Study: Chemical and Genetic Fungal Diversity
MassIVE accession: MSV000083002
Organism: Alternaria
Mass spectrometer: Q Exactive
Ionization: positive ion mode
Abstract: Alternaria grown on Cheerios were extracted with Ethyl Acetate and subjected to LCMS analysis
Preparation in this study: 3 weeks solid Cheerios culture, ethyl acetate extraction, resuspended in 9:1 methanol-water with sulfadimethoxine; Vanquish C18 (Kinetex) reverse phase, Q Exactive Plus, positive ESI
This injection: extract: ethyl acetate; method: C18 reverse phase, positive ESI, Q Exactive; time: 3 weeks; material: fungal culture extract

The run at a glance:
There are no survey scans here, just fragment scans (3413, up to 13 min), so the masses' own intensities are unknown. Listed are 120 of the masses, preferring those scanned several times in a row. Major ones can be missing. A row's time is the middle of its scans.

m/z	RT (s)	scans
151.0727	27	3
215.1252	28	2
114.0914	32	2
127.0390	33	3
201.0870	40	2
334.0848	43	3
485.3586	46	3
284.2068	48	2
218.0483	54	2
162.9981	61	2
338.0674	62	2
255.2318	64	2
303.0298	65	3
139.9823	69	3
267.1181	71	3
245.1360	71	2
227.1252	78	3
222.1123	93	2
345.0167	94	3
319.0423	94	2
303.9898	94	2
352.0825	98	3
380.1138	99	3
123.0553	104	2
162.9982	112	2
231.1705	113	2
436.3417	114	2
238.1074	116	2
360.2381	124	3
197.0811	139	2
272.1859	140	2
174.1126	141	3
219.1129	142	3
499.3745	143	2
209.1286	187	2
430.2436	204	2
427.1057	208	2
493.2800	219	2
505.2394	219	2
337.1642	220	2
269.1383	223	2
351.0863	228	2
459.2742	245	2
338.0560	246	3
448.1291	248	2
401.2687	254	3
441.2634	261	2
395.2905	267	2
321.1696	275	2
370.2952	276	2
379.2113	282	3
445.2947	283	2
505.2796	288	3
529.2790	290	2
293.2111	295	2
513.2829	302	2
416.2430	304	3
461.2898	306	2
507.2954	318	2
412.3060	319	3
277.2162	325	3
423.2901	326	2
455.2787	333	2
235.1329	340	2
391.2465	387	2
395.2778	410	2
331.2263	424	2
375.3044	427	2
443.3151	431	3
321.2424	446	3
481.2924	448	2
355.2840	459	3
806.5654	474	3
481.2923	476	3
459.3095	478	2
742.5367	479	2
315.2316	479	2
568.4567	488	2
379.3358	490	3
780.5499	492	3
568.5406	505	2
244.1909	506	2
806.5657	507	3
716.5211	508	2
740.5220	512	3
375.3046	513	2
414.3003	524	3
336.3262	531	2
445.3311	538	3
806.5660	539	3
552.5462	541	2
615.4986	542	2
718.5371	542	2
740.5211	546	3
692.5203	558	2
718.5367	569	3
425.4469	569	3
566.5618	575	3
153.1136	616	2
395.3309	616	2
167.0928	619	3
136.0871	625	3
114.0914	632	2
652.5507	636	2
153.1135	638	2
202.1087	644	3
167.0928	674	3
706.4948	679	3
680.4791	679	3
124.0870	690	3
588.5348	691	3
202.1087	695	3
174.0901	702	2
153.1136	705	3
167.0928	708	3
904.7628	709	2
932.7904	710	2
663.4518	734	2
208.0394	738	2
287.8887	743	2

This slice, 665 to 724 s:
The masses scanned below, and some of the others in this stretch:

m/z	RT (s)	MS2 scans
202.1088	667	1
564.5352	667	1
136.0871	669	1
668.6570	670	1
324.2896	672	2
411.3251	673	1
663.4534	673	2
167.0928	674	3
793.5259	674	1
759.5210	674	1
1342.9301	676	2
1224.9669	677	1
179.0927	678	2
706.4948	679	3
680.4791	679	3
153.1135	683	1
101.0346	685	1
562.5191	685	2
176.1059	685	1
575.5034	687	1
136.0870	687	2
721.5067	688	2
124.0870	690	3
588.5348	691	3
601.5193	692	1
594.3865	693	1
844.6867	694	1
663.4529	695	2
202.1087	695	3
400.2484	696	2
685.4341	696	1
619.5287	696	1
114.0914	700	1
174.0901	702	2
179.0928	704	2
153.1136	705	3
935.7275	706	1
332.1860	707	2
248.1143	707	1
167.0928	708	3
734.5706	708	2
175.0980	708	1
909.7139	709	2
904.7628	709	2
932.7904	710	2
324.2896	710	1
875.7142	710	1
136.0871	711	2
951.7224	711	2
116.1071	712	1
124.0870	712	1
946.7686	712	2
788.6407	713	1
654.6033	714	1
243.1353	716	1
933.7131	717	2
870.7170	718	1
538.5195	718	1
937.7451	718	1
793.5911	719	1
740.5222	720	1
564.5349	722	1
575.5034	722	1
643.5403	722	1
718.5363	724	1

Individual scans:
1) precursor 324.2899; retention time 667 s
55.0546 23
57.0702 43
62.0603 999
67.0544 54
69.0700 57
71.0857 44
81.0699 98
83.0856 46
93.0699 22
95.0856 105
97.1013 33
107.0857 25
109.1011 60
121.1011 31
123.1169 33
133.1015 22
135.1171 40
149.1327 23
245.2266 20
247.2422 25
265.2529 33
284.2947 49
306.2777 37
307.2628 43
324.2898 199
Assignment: [M+H]+ of NAE 18:2, C20H37NO2. (p = 0.97).
Fragment ions:
57.0702 C4H9+
62.0603 C2H8NO+
67.0544 C5H7+
69.0700 C5H9+
71.0857 C5H11+
81.0699 C6H9+
83.0856 C6H11+
95.0856 C7H11+
109.1011 C8H13+
307.2628 C20H35O2+ (NH3 lost)
324.2898 C20H38NO2+ precursor

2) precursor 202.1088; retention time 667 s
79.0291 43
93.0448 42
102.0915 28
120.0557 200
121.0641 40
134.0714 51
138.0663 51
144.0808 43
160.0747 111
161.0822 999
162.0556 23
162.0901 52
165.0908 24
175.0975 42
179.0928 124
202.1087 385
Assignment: The ion is C10H12N5+. (p = 0.99).
Fragment ions:
79.0291 C4H3N2+
93.0448 C5H5N2+
120.0557 C6H6N3+ (C4H6N2 lost)
134.0714 C7H8N3+ (C3H4N2 lost)
160.0747 C8H8N4+•
161.0822 C8H9N4+ (C2H3N lost)
175.0975 C9H11N4+ (HCN lost)
202.1087 C10H12N5+ precursor

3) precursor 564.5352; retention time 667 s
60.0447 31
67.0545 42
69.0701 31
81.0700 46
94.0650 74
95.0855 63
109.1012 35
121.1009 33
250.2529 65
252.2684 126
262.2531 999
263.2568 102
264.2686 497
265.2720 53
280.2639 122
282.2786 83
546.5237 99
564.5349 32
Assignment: Fragments are those of a ceramide. Mass fits Cer 36:2;O2, C36H69NO3, as [M+H]+.
Fragment ions:
67.0545 C5H7+
81.0700 C6H9+
94.0650 C6H8N+
95.0855 C7H11+
250.2529 C17H32N+
252.2684 C17H34N+
262.2531 C18H32N+
264.2686 C18H34N+
280.2639 C18H34NO+
282.2786 C18H36NO+
546.5237 C36H68NO2+ (H2O lost)
564.5349 C36H70NO3+ precursor

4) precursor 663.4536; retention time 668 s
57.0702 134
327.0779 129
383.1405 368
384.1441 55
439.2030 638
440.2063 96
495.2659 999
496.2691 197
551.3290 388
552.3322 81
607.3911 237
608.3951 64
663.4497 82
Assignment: Putatively Tris(2,4-di-tert-butylphenyl)phosphate (C42H63O4P, [M+H]+): CC(C)(C)c1ccc(OP(=O)(Oc2ccc(C(C)(C)C)cc2C(C)(C)C)Oc2ccc(C(C)(C)C)cc2C(C)(C)C)c(C(C)(C)C)c1.
Fragment ions:
327.0779 C18H16O4P+
383.1405 C22H24O4P+
439.2030 C26H32O4P+
495.2659 C30H40O4P+
551.3290 C34H48O4P+
607.3911 C38H56O4P+ (C4H8 lost)
663.4497 C42H64O4P+ precursor

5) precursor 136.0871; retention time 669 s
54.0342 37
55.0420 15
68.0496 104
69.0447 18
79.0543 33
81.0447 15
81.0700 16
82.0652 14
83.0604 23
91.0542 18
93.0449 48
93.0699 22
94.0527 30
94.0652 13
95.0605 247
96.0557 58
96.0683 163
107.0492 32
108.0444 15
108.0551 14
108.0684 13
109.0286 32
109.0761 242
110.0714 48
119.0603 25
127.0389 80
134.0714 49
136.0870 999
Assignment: The ion is C7H10N3+. (p = 1.00).
Fragment ions:
54.0342 C3H4N+ (C4H6N2 lost)
68.0496 C4H6N+ (C3H4N2 lost)
69.0447 C3H5N2+ (C4H5N lost)
79.0543 C6H7+ (CH3N3 lost)
81.0447 C4H5N2+ (C3H5N lost)
81.0700 C6H9+ (CHN3 lost)
82.0652 C5H8N+ (C2H2N2 lost)
83.0604 C4H7N2+ (C3H3N lost)
93.0449 C5H5N2+ (C2H5N lost)
94.0527 C5H6N2+•
94.0652 C6H8N+ (CH2N2 lost)
95.0605 C5H7N2+ (C2H3N lost)
96.0557 C4H6N3+ (C3H4 lost)
109.0761 C6H9N2+ (HCN lost)
110.0714 C5H8N3+ (C2H2 lost)
119.0603 C7H7N2+ (NH3 lost)
136.0870 C7H10N3+ precursor

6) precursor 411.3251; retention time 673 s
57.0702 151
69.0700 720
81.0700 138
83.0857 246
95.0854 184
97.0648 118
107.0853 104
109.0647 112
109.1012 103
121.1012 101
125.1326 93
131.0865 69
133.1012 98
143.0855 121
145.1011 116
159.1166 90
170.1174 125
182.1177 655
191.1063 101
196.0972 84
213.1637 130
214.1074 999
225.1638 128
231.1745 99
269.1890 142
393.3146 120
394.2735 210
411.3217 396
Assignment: Mass differences fit H2O to 393.3146. Fragments with one fitting formula: 170.1174 C9H16NO2+, 159.1166 C12H15+, 145.1011 C11H13+, 143.0855 C11H11+, 125.1326 C9H17+, 109.1012 C8H13+, 109.0647 C7H9O+, 107.0853 C8H11+, 97.0648 C6H9O+, 95.0854 C7H11+, 83.0857 C6H11+, 81.0700 C6H9+, 69.0700 C5H9+, 57.0702 C4H9+.

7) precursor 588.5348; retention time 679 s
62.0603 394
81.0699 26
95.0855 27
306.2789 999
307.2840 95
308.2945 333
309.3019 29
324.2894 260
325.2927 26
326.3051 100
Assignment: Ion C38H70NO3+, likely [M+H]+ of C38H69NO3; structure open. (p = 0.92). Class: Fatty Acyls.
Chance of each structure for C38H69NO3 [M+H]+:
19% CCCCCC=CCC=CCCCCCCCC(=O)NCCOC(=O)CCCCCCCC=CCCCCCCCC (in silico)
81% not listed
Fragment ions:
62.0603 C2H8NO+
306.2789 C20H36NO+
308.2945 C20H38NO+
324.2894 C20H38NO2+
326.3051 C20H40NO2+

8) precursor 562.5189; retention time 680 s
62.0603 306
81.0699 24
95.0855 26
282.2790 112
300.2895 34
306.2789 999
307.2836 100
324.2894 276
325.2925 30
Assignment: Ion C36H68NO3+, likely [M+H]+ of C36H67NO3; structure open. (p = 0.78). Class: Fatty Acyls.
Chance of each structure for C36H67NO3 [M+H]+:
15% CCCCCC=CCC=CCCCCCCCC(=O)NCCOC(=O)CCCCCCCCCCCCCCC (in silico)
7% N-hexadecanoyl-N-(2-hydroxyethyl)octadeca-9,12-dienamide, CCCCCC=CCC=CCCCCCCCC(=O)N(CCO)C(=O)CCCCCCCCCCCCCCC
6% 2-(hexadecanoylamino)ethyl (9Z,12Z)-octadeca-9,12-dienoate, CCCCCC=CCC=CCCCCCCCC(=O)OCCNC(=O)CCCCCCCCCCCCCCC
72% not listed
Fragment ions:
62.0603 C2H8NO+
282.2790 C18H36NO+
306.2789 C20H36NO+
324.2894 C20H38NO2+

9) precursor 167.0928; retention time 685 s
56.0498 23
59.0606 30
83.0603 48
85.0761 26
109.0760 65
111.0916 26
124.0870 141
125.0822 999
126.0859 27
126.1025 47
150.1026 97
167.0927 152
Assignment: Ion C7H11N4O+, likely [M+H]+ of C7H10N4O; structure open. (p = 0.95). Class: Organonitrogen compounds.
Chance of each structure for C7H10N4O [M+H]+:
6% CC(=O)Nc1nc(C)nc(C)n1 (in silico)
5% CC(=O)Nc1nnc(C)c(C)n1 (in silico)
4% N-[6-(methylamino)pyrimidin-4-yl]acetamide, CNc1cc(NC(C)=O)ncn1
85% not listed
Fragment ions:
83.0603 C4H7N2+ (C3H4N2O lost)
109.0760 C6H9N2+ (CH2N2O lost)
124.0870 C6H10N3+ (HNCO lost)
125.0822 C5H9N4+ (C2H2O lost)
167.0927 C7H11N4O+ precursor

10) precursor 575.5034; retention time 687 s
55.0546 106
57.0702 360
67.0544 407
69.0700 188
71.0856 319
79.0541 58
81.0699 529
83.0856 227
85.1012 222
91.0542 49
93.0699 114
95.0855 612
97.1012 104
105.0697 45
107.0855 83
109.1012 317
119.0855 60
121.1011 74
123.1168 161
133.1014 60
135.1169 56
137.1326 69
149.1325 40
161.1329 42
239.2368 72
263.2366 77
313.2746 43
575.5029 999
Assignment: Ion C37H67O4+, likely [M+H-H2O]+ of C37H68O5; structure open. (p = 0.95). Class: Glycerolipids.
Fragment ions:
55.0546 C4H7+
57.0702 C4H9+
67.0544 C5H7+
69.0700 C5H9+
71.0856 C5H11+
79.0541 C6H7+
81.0699 C6H9+
83.0856 C6H11+
85.1012 C6H13+
91.0542 C7H7+
93.0699 C7H9+
95.0855 C7H11+
97.1012 C7H13+
105.0697 C8H9+
107.0855 C8H11+
109.1012 C8H13+
119.0855 C9H11+
135.1169 C10H15+
137.1326 C10H17+
149.1325 C11H17+
161.1329 C12H17+
239.2368 C16H31O+
263.2366 C18H31O+
313.2746 C19H37O3+
575.5029 C37H67O4+ precursor

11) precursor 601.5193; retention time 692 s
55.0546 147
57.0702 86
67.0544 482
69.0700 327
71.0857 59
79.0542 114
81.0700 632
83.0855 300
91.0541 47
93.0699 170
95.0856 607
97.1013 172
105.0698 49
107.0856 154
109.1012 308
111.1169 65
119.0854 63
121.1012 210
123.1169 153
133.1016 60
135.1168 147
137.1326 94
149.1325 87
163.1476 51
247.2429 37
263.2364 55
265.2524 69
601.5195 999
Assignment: Ion C39H69O4+, likely [M+H-H2O]+ of C39H70O5; structure open. (p = 0.91). Class: Glycerolipids.
Fragment ions:
55.0546 C4H7+
57.0702 C4H9+
67.0544 C5H7+
69.0700 C5H9+
71.0857 C5H11+
79.0542 C6H7+
81.0700 C6H9+
83.0855 C6H11+
91.0541 C7H7+
93.0699 C7H9+
95.0856 C7H11+
97.1013 C7H13+
105.0698 C8H9+
107.0856 C8H11+
109.1012 C8H13+
111.1169 C8H15+
119.0854 C9H11+
135.1168 C10H15+
137.1326 C10H17+
149.1325 C11H17+
163.1476 C12H19+
247.2429 C18H31+
263.2364 C18H31O+
265.2524 C18H33O+
601.5195 C39H69O4+ precursor

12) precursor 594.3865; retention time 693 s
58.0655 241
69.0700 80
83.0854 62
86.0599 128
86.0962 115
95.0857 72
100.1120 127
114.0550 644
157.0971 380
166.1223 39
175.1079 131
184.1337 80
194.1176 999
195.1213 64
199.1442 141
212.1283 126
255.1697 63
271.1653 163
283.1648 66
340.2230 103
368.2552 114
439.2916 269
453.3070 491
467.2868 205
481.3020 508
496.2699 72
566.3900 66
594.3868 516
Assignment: Ion C30H52N5O7+, likely [M+H]+ of C30H51N5O7; structure open. (p = 0.98). Class: Peptidomimetics.
Chance of each structure for C30H51N5O7 [M+H]+:
10% Destruxin B, CCC(C)C1N=C(O)C2CCCN2C(=O)C(CC(C)C)OC(=O)CCN=C(O)C(C)N(C)C(=O)C(C(C)C)N(C)C1=O
5% Bursaphelocide-B, CCC(C)C1N=C(O)C2CCCN2C(=O)C(C(C)CC)OC(=O)CCN=C(O)C(C)N(C)C(=O)C(C(C)C)N(C)C1=O
85% not listed
Fragment ions:
58.0655 C3H8N+
69.0700 C5H9+
83.0854 C6H11+
86.0599 C4H8NO+
86.0962 C5H12N+
95.0857 C7H11+
100.1120 C6H14N+
114.0550 C5H8NO2+
157.0971 C7H13N2O2+
175.1079 C7H15N2O3+
184.1337 C10H18NO2+
194.1176 C11H16NO2+
199.1442 C10H19N2O2+
212.1283 C11H18NO3+
255.1697 C13H23N2O3+
271.1653 C13H23N2O4+
283.1648 C14H23N2O4+
340.2230 C17H30N3O4+
368.2552 C19H34N3O4+
439.2916 C22H39N4O5+
453.3070 C23H41N4O5+
467.2868 C23H39N4O6+
481.3020 C24H41N4O6+
566.3900 C29H52N5O6+ (CO lost)
594.3868 C30H52N5O7+ precursor

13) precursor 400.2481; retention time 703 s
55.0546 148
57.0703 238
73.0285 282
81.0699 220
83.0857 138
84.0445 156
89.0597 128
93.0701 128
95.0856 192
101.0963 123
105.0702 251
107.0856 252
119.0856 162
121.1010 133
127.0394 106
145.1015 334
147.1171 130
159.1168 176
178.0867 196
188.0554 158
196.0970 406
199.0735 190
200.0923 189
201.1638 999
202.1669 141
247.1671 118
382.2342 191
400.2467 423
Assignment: Ion C24H34NO4+, likely [M+H]+ of C24H33NO4; structure open. (p = 0.85).
Fragment ions:
55.0546 C4H7+
57.0703 C4H9+
73.0285 C3H5O2+
81.0699 C6H9+
83.0857 C6H11+
84.0445 C4H6NO+
93.0701 C7H9+
95.0856 C7H11+
101.0963 C6H13O+
105.0702 C8H9+
107.0856 C8H11+
119.0856 C9H11+
127.0394 C6H7O3+
145.1015 C11H13+
147.1171 C11H15+
159.1168 C12H15+
178.0867 C10H12NO2+
196.0970 C10H14NO3+
200.0923 C9H14NO4+
201.1638 C15H21+
400.2467 C24H34NO4+ precursor

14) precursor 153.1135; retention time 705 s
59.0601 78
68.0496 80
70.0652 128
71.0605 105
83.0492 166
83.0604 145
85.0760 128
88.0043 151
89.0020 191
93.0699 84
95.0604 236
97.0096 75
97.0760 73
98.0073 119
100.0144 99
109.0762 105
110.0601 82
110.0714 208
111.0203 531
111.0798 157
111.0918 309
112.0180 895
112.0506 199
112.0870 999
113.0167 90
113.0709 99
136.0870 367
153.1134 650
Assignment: The ion is C7H13N4+. (p = 0.97).
Fragment ions:
59.0601 C2H7N2+ (C5H6N2 lost)
68.0496 C4H6N+ (C3H7N3 lost)
70.0652 C4H8N+ (C3H5N3 lost)
71.0605 C3H7N2+ (C4H6N2 lost)
83.0604 C4H7N2+ (C3H6N2 lost)
85.0760 C4H9N2+ (C3H4N2 lost)
95.0604 C5H7N2+ (C2H6N2 lost)
97.0760 C5H9N2+ (C2H4N2 lost)
109.0762 C6H9N2+ (CH4N2 lost)
110.0714 C5H8N3+ (C2H5N lost)
111.0918 C6H11N2+ (CH2N2 lost)
112.0870 C5H10N3+ (C2H3N lost)
136.0870 C7H10N3+ (NH3 lost)
153.1134 C7H13N4+ precursor

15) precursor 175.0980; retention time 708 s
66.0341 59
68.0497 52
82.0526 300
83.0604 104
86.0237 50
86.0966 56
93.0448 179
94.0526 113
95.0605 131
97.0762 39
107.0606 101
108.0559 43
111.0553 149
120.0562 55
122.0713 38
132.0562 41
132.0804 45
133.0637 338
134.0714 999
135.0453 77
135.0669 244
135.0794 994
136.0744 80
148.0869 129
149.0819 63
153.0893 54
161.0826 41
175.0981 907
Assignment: The ion is C9H11N4+. (p = 0.99).
Fragment ions:
66.0341 C4H4N+
68.0497 C4H6N+
83.0604 C4H7N2+ (C5H4N2 lost)
93.0448 C5H5N2+ (C4H6N2 lost)
94.0526 C5H6N2+•
95.0605 C5H7N2+ (C4H4N2 lost)
107.0606 C6H7N2+ (C3H4N2 lost)
108.0559 C5H6N3+ (C4H5N lost)
120.0562 C6H6N3+ (C3H5N lost)
132.0562 C7H6N3+ (C2H5N lost)
133.0637 C7H7N3+•
134.0714 C7H8N3+ (C2H3N lost)
135.0669 C6H7N4+ (C3H4 lost)
135.0794 C7H9N3+•
148.0869 C8H10N3+ (HCN lost)
149.0819 C7H9N4+ (C2H2 lost)
161.0826 C8H9N4+ (CH2 lost)
175.0981 C9H11N4+ precursor

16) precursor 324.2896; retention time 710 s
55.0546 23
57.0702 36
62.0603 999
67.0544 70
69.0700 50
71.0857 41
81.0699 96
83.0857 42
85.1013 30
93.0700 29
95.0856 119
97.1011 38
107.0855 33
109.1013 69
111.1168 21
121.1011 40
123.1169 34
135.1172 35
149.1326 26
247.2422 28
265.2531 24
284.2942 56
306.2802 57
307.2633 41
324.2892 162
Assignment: [M+H]+ of NAE 18:2, C20H37NO2. (p = 0.97).
Fragment ions:
62.0603 C2H8NO+
67.0544 C5H7+
69.0700 C5H9+
71.0857 C5H11+
81.0699 C6H9+
83.0857 C6H11+
95.0856 C7H11+
109.1013 C8H13+
306.2802 C20H36NO+ (H2O lost)
307.2633 C20H35O2+ (NH3 lost)
324.2892 C20H38NO2+ precursor

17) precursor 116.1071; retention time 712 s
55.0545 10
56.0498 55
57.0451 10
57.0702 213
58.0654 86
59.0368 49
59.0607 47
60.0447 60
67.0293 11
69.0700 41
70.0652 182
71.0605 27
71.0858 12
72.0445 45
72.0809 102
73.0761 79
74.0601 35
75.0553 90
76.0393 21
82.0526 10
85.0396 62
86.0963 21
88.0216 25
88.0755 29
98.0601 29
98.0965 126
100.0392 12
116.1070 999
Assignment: The ion is C6H14NO+. (p = 1.00).
Fragment ions:
55.0545 C4H7+ (C2H7NO lost)
56.0498 C3H6N+ (C3H8O lost)
57.0702 C4H9+ (C2H5NO lost)
58.0654 C3H8N+ (C3H6O lost)
60.0447 C2H6NO+ (C4H8 lost)
69.0700 C5H9+ (CH5NO lost)
70.0652 C4H8N+ (C2H6O lost)
71.0858 C5H11+ (CH3NO lost)
72.0445 C3H6NO+ (C3H8 lost)
72.0809 C4H10N+ (C2H4O lost)
74.0601 C3H8NO+ (C3H6 lost)
86.0963 C5H12N+ (CH2O lost)
88.0755 C4H10NO+ (C2H4 lost)
98.0965 C6H12N+ (H2O lost)
116.1070 C6H14NO+ precursor

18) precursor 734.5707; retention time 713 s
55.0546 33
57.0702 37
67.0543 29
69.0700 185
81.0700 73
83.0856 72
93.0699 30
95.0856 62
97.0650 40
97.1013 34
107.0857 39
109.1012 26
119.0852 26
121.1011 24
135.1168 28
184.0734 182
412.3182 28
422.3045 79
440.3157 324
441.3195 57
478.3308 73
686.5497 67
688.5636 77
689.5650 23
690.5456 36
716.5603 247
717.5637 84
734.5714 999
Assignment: PC 32:0, C40H80NO8P, [M+H]+; phosphatidylcholine by its class-specific fragments.
Fragment ions:
55.0546 C4H7+
57.0702 C4H9+
67.0543 C5H7+
69.0700 C5H9+
81.0700 C6H9+
83.0856 C6H11+
93.0699 C7H9+
95.0856 C7H11+
97.0650 C6H9O+
97.1013 C7H13+
107.0857 C8H11+
109.1012 C8H13+
119.0852 C9H11+
135.1168 C10H15+
184.0734 C5H15NO4P+
412.3182 C20H47NO5P+
422.3045 C21H45NO5P+
478.3308 C24H49NO6P+
686.5497 C39H77NO6P+ (CH4O2 lost)
688.5636 C39H79NO6P+ (CH2O2 lost)
690.5456 C38H77NO7P+ (C2H4O lost)
716.5603 C40H79NO7P+ (H2O lost)
734.5714 C40H81NO8P+ precursor

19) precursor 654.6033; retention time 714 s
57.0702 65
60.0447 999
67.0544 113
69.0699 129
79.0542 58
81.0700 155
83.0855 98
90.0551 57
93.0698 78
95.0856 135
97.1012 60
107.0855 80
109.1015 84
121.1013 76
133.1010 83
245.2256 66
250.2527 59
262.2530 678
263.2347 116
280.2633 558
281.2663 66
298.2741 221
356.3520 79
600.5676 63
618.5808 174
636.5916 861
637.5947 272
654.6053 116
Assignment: Ion C40H80NO5+, likely [M+H]+ of C40H79NO5; structure open. (p = 0.99). Class: Sphingolipids.
Fragment ions:
57.0702 C4H9+
60.0447 C2H6NO+
67.0544 C5H7+
69.0699 C5H9+
79.0542 C6H7+
81.0700 C6H9+
83.0855 C6H11+
90.0551 C3H8NO2+
93.0698 C7H9+
95.0856 C7H11+
97.1012 C7H13+
107.0855 C8H11+
109.1015 C8H13+
245.2256 C18H29+
250.2527 C17H32N+
262.2530 C18H32N+
280.2633 C18H34NO+
298.2741 C18H36NO2+
356.3520 C22H46NO2+
618.5808 C40H76NO3+ (2 H2O lost)
636.5916 C40H78NO4+ (H2O lost)
654.6053 C40H80NO5+ precursor

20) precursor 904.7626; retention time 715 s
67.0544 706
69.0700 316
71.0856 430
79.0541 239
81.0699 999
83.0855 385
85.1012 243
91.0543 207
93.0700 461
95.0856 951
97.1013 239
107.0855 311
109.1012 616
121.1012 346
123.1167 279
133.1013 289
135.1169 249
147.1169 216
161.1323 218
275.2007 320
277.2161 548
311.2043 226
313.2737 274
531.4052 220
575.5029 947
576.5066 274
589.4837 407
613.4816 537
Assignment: Tentative composition C55H102NO8+.
Fragment ions:
67.0544 C5H7+
69.0700 C5H9+
71.0856 C5H11+
79.0541 C6H7+
81.0699 C6H9+
83.0855 C6H11+
85.1012 C6H13+
91.0543 C7H7+
93.0700 C7H9+
95.0856 C7H11+
97.1013 C7H13+
107.0855 C8H11+
109.1012 C8H13+
135.1169 C10H15+
147.1169 C11H15+
161.1323 C12H17+
275.2007 C18H27O2+
277.2161 C18H29O2+
313.2737 C19H37O3+
531.4052 C33H55O5+
575.5029 C37H67O4+
589.4837 C37H65O5+

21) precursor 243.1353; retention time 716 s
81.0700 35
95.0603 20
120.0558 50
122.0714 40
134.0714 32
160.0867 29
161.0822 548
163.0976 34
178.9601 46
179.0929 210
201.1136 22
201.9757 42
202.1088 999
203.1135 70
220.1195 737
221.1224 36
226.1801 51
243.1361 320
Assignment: The ion is C12H15N6+. This ion alone may not settle the call. (p = 0.97).
Fragment ions:
120.0558 C6H6N3+
122.0714 C6H8N3+
161.0822 C8H9N4+ (C4H6N2 lost)
202.1088 C10H12N5+ (C2H3N lost)
243.1361 C12H15N6+ precursor

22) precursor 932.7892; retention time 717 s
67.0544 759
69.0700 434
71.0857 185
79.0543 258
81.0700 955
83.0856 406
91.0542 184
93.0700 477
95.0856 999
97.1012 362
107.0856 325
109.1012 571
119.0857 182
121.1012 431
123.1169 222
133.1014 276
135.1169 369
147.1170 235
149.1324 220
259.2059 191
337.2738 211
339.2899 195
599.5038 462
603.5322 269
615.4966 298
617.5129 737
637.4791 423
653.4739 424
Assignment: Tentative composition C57H106NO8+.
Fragment ions:
67.0544 C5H7+
69.0700 C5H9+
71.0857 C5H11+
79.0543 C6H7+
81.0700 C6H9+
83.0856 C6H11+
91.0542 C7H7+
93.0700 C7H9+
95.0856 C7H11+
97.1012 C7H13+
107.0856 C8H11+
109.1012 C8H13+
119.0857 C9H11+
135.1169 C10H15+
147.1170 C11H15+
149.1324 C11H17+
259.2059 C18H27O+
337.2738 C21H37O3+
339.2899 C21H39O3+
599.5038 C39H67O4+
615.4966 C39H67O5+
617.5129 C39H69O5+

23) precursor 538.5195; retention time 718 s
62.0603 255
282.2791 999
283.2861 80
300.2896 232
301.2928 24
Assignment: Ion C34H68NO3+, likely [M+H]+ of C34H67NO3; structure open. (p = 0.96).
Chance of each structure for C34H67NO3 [M+H]+:
16% 2-(hexadecanoylamino)ethyl hexadecanoate, CCCCCCCCCCCCCCCC(=O)NCCOC(=O)CCCCCCCCCCCCCCC
16% N-hexadecanoyl-N-(2-hydroxyethyl)hexadecanamide, CCCCCCCCCCCCCCCC(=O)N(CCO)C(=O)CCCCCCCCCCCCCCC
4% 2-(2-heptylnonanoylamino)ethyl 2-hexyldecanoate, CCCCCCCCC(CCCCCC)C(=O)OCCNC(=O)C(CCCCCCC)CCCCCCC
64% not listed
Fragment ions:
62.0603 C2H8NO+
282.2791 C18H36NO+
300.2896 C18H38NO2+

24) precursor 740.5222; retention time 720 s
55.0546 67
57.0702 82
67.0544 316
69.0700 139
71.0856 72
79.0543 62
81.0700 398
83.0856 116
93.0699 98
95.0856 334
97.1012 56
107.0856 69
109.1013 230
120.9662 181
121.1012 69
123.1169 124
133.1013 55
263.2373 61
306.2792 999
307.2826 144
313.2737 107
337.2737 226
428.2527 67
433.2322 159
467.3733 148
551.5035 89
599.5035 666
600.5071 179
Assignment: PE 36:4, C41H74NO8P, [M+H]+; phosphatidylethanolamine by its class-specific fragments. Only the total of carbons and double bonds is known.
Fragment ions:
55.0546 C4H7+
57.0702 C4H9+
67.0544 C5H7+
69.0700 C5H9+
71.0856 C5H11+
79.0543 C6H7+
81.0700 C6H9+
83.0856 C6H11+
93.0699 C7H9+
95.0856 C7H11+
97.1012 C7H13+
107.0856 C8H11+
109.1013 C8H13+
263.2373 C18H31O+
306.2792 C20H36NO+
313.2737 C19H37O3+
337.2737 C21H37O3+
467.3733 C28H51O5+
551.5035 C35H67O4+
599.5035 C39H67O4+

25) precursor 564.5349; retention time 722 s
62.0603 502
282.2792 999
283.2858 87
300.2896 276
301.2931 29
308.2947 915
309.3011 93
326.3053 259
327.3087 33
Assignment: Ion C36H70NO3+, likely [M+H]+ of C36H69NO3; structure open. (p = 0.92). Class: Fatty Acyls.
Chance of each structure for C36H69NO3 [M+H]+:
19% N-hexadecanoyl-N-(2-hydroxyethyl)octadec-9-enamide, CCCCCCCCC=CCCCCCCCC(=O)N(CCO)C(=O)CCCCCCCCCCCCCCC
10% CCCCCCCCC=CCCCCCCCC(=O)NCCOC(=O)CCCCCCCCCCCCCCC (in silico)
7% CCCCCCCCC=CCCCCCCCC(=O)OCCNC(=O)CCCCCCCCCCCCCCC (in silico)
64% not listed
Fragment ions:
62.0603 C2H8NO+
282.2792 C18H36NO+
300.2896 C18H38NO2+
308.2947 C20H38NO+
326.3053 C20H40NO2+

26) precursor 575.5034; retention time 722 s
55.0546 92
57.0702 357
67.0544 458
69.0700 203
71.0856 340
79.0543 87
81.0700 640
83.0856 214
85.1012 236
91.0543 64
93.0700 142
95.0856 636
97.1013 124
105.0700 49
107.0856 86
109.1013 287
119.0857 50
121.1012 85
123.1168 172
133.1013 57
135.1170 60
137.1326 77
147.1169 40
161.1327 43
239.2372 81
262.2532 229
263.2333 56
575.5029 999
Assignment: The ion is C37H67O4+. (p = 1.00). Class: Glycerolipids.
Fragment ions:
55.0546 C4H7+
57.0702 C4H9+
67.0544 C5H7+
69.0700 C5H9+
71.0856 C5H11+
79.0543 C6H7+
81.0700 C6H9+
83.0856 C6H11+
85.1012 C6H13+
91.0543 C7H7+
93.0700 C7H9+
95.0856 C7H11+
97.1013 C7H13+
105.0700 C8H9+
107.0856 C8H11+
109.1013 C8H13+
119.0857 C9H11+
135.1170 C10H15+
137.1326 C10H17+
147.1169 C11H15+
161.1327 C12H17+
239.2372 C16H31O+
575.5029 C37H67O4+ precursor

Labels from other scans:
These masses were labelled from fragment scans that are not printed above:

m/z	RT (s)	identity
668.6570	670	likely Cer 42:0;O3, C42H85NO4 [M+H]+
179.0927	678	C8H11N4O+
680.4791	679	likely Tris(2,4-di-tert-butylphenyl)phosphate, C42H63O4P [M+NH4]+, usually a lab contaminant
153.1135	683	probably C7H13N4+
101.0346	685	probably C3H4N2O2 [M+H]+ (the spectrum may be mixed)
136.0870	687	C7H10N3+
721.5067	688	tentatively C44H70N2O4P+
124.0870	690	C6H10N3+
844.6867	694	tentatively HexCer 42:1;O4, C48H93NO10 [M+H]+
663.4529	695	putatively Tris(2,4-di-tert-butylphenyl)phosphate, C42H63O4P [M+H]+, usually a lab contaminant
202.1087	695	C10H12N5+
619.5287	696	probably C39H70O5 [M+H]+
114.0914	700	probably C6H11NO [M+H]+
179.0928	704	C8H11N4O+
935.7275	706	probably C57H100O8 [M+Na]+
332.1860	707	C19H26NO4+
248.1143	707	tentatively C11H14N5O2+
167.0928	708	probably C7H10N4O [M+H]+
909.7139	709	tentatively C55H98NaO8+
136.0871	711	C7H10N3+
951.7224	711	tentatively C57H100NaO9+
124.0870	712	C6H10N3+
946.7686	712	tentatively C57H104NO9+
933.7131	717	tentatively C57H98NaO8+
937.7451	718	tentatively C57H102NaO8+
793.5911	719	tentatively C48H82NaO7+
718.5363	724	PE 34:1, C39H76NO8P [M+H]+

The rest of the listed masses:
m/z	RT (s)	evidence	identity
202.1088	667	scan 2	C10H12N5+
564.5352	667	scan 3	Cer 36:2;O2, C36H69NO3 [M+H]+
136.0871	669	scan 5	C7H10N3+
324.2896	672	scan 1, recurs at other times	NAE 18:2, C20H37NO2 [M+H]+ (perhaps background, or a peak's tail)
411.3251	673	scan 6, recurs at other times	unknown (perhaps background, or a peak's tail)
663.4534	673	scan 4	putatively Tris(2,4-di-tert-butylphenyl)phosphate, C42H63O4P [M+H]+, usually a lab contaminant
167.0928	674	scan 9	probably C7H10N4O [M+H]+
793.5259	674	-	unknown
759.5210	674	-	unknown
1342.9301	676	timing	probably [2M+NH4]+ of the molecule that gives 663.4534 (putatively Tris(2,4-di-tert-butylphenyl)phosphate), usually a lab contaminant
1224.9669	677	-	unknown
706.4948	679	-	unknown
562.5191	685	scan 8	probably C36H67NO3 [M+H]+
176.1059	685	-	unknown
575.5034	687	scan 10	probably C37H68O5 [M+H-H2O]+
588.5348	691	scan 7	probably C38H69NO3 [M+H]+
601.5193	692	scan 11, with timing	probably [M+H-H2O]+ of the molecule that gives 619.5287 (C39H70O5)
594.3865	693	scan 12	probably C30H51N5O7 [M+H]+
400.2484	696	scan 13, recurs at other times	probably C24H33NO4 [M+H]+ (perhaps background, or a peak's tail)
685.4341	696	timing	probably [M+Na]+ of the molecule that gives 663.4529 (putatively Tris(2,4-di-tert-butylphenyl)phosphate), usually a lab contaminant
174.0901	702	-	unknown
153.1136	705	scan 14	C7H13N4+
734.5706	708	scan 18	PC 32:0, C40H80NO8P [M+H]+
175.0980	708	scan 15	C9H11N4+
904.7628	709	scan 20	tentatively C55H102NO8+
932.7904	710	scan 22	tentatively C57H106NO8+
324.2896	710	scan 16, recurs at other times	NAE 18:2, C20H37NO2 [M+H]+ (perhaps background, or a peak's tail)
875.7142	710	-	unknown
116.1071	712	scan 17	C6H14NO+
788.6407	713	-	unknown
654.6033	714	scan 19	probably C40H79NO5 [M+H]+
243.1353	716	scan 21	probably C12H15N6+
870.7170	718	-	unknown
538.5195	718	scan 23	probably C34H67NO3 [M+H]+
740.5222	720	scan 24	PE 36:4, C41H74NO8P [M+H]+
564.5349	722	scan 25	probably C36H69NO3 [M+H]+
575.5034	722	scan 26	C37H67O4+
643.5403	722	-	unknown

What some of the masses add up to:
- At 673 s, 2 masses probably come from one molecule, putatively Tris(2,4-di-tert-butylphenyl)phosphate (C42H63O4P), usually a lab contaminant: 663.4534 [M+H]+ and 1342.9301 [2M+NH4]+.
- At 695 s, 2 masses probably come from one molecule, putatively Tris(2,4-di-tert-butylphenyl)phosphate (C42H63O4P), usually a lab contaminant: 663.4529 [M+H]+ and 685.4341 [M+Na]+.
- At 696 s, 2 masses probably come from one molecule, C39H70O5: 619.5287 [M+H]+ and 601.5193 [M+H-H2O]+.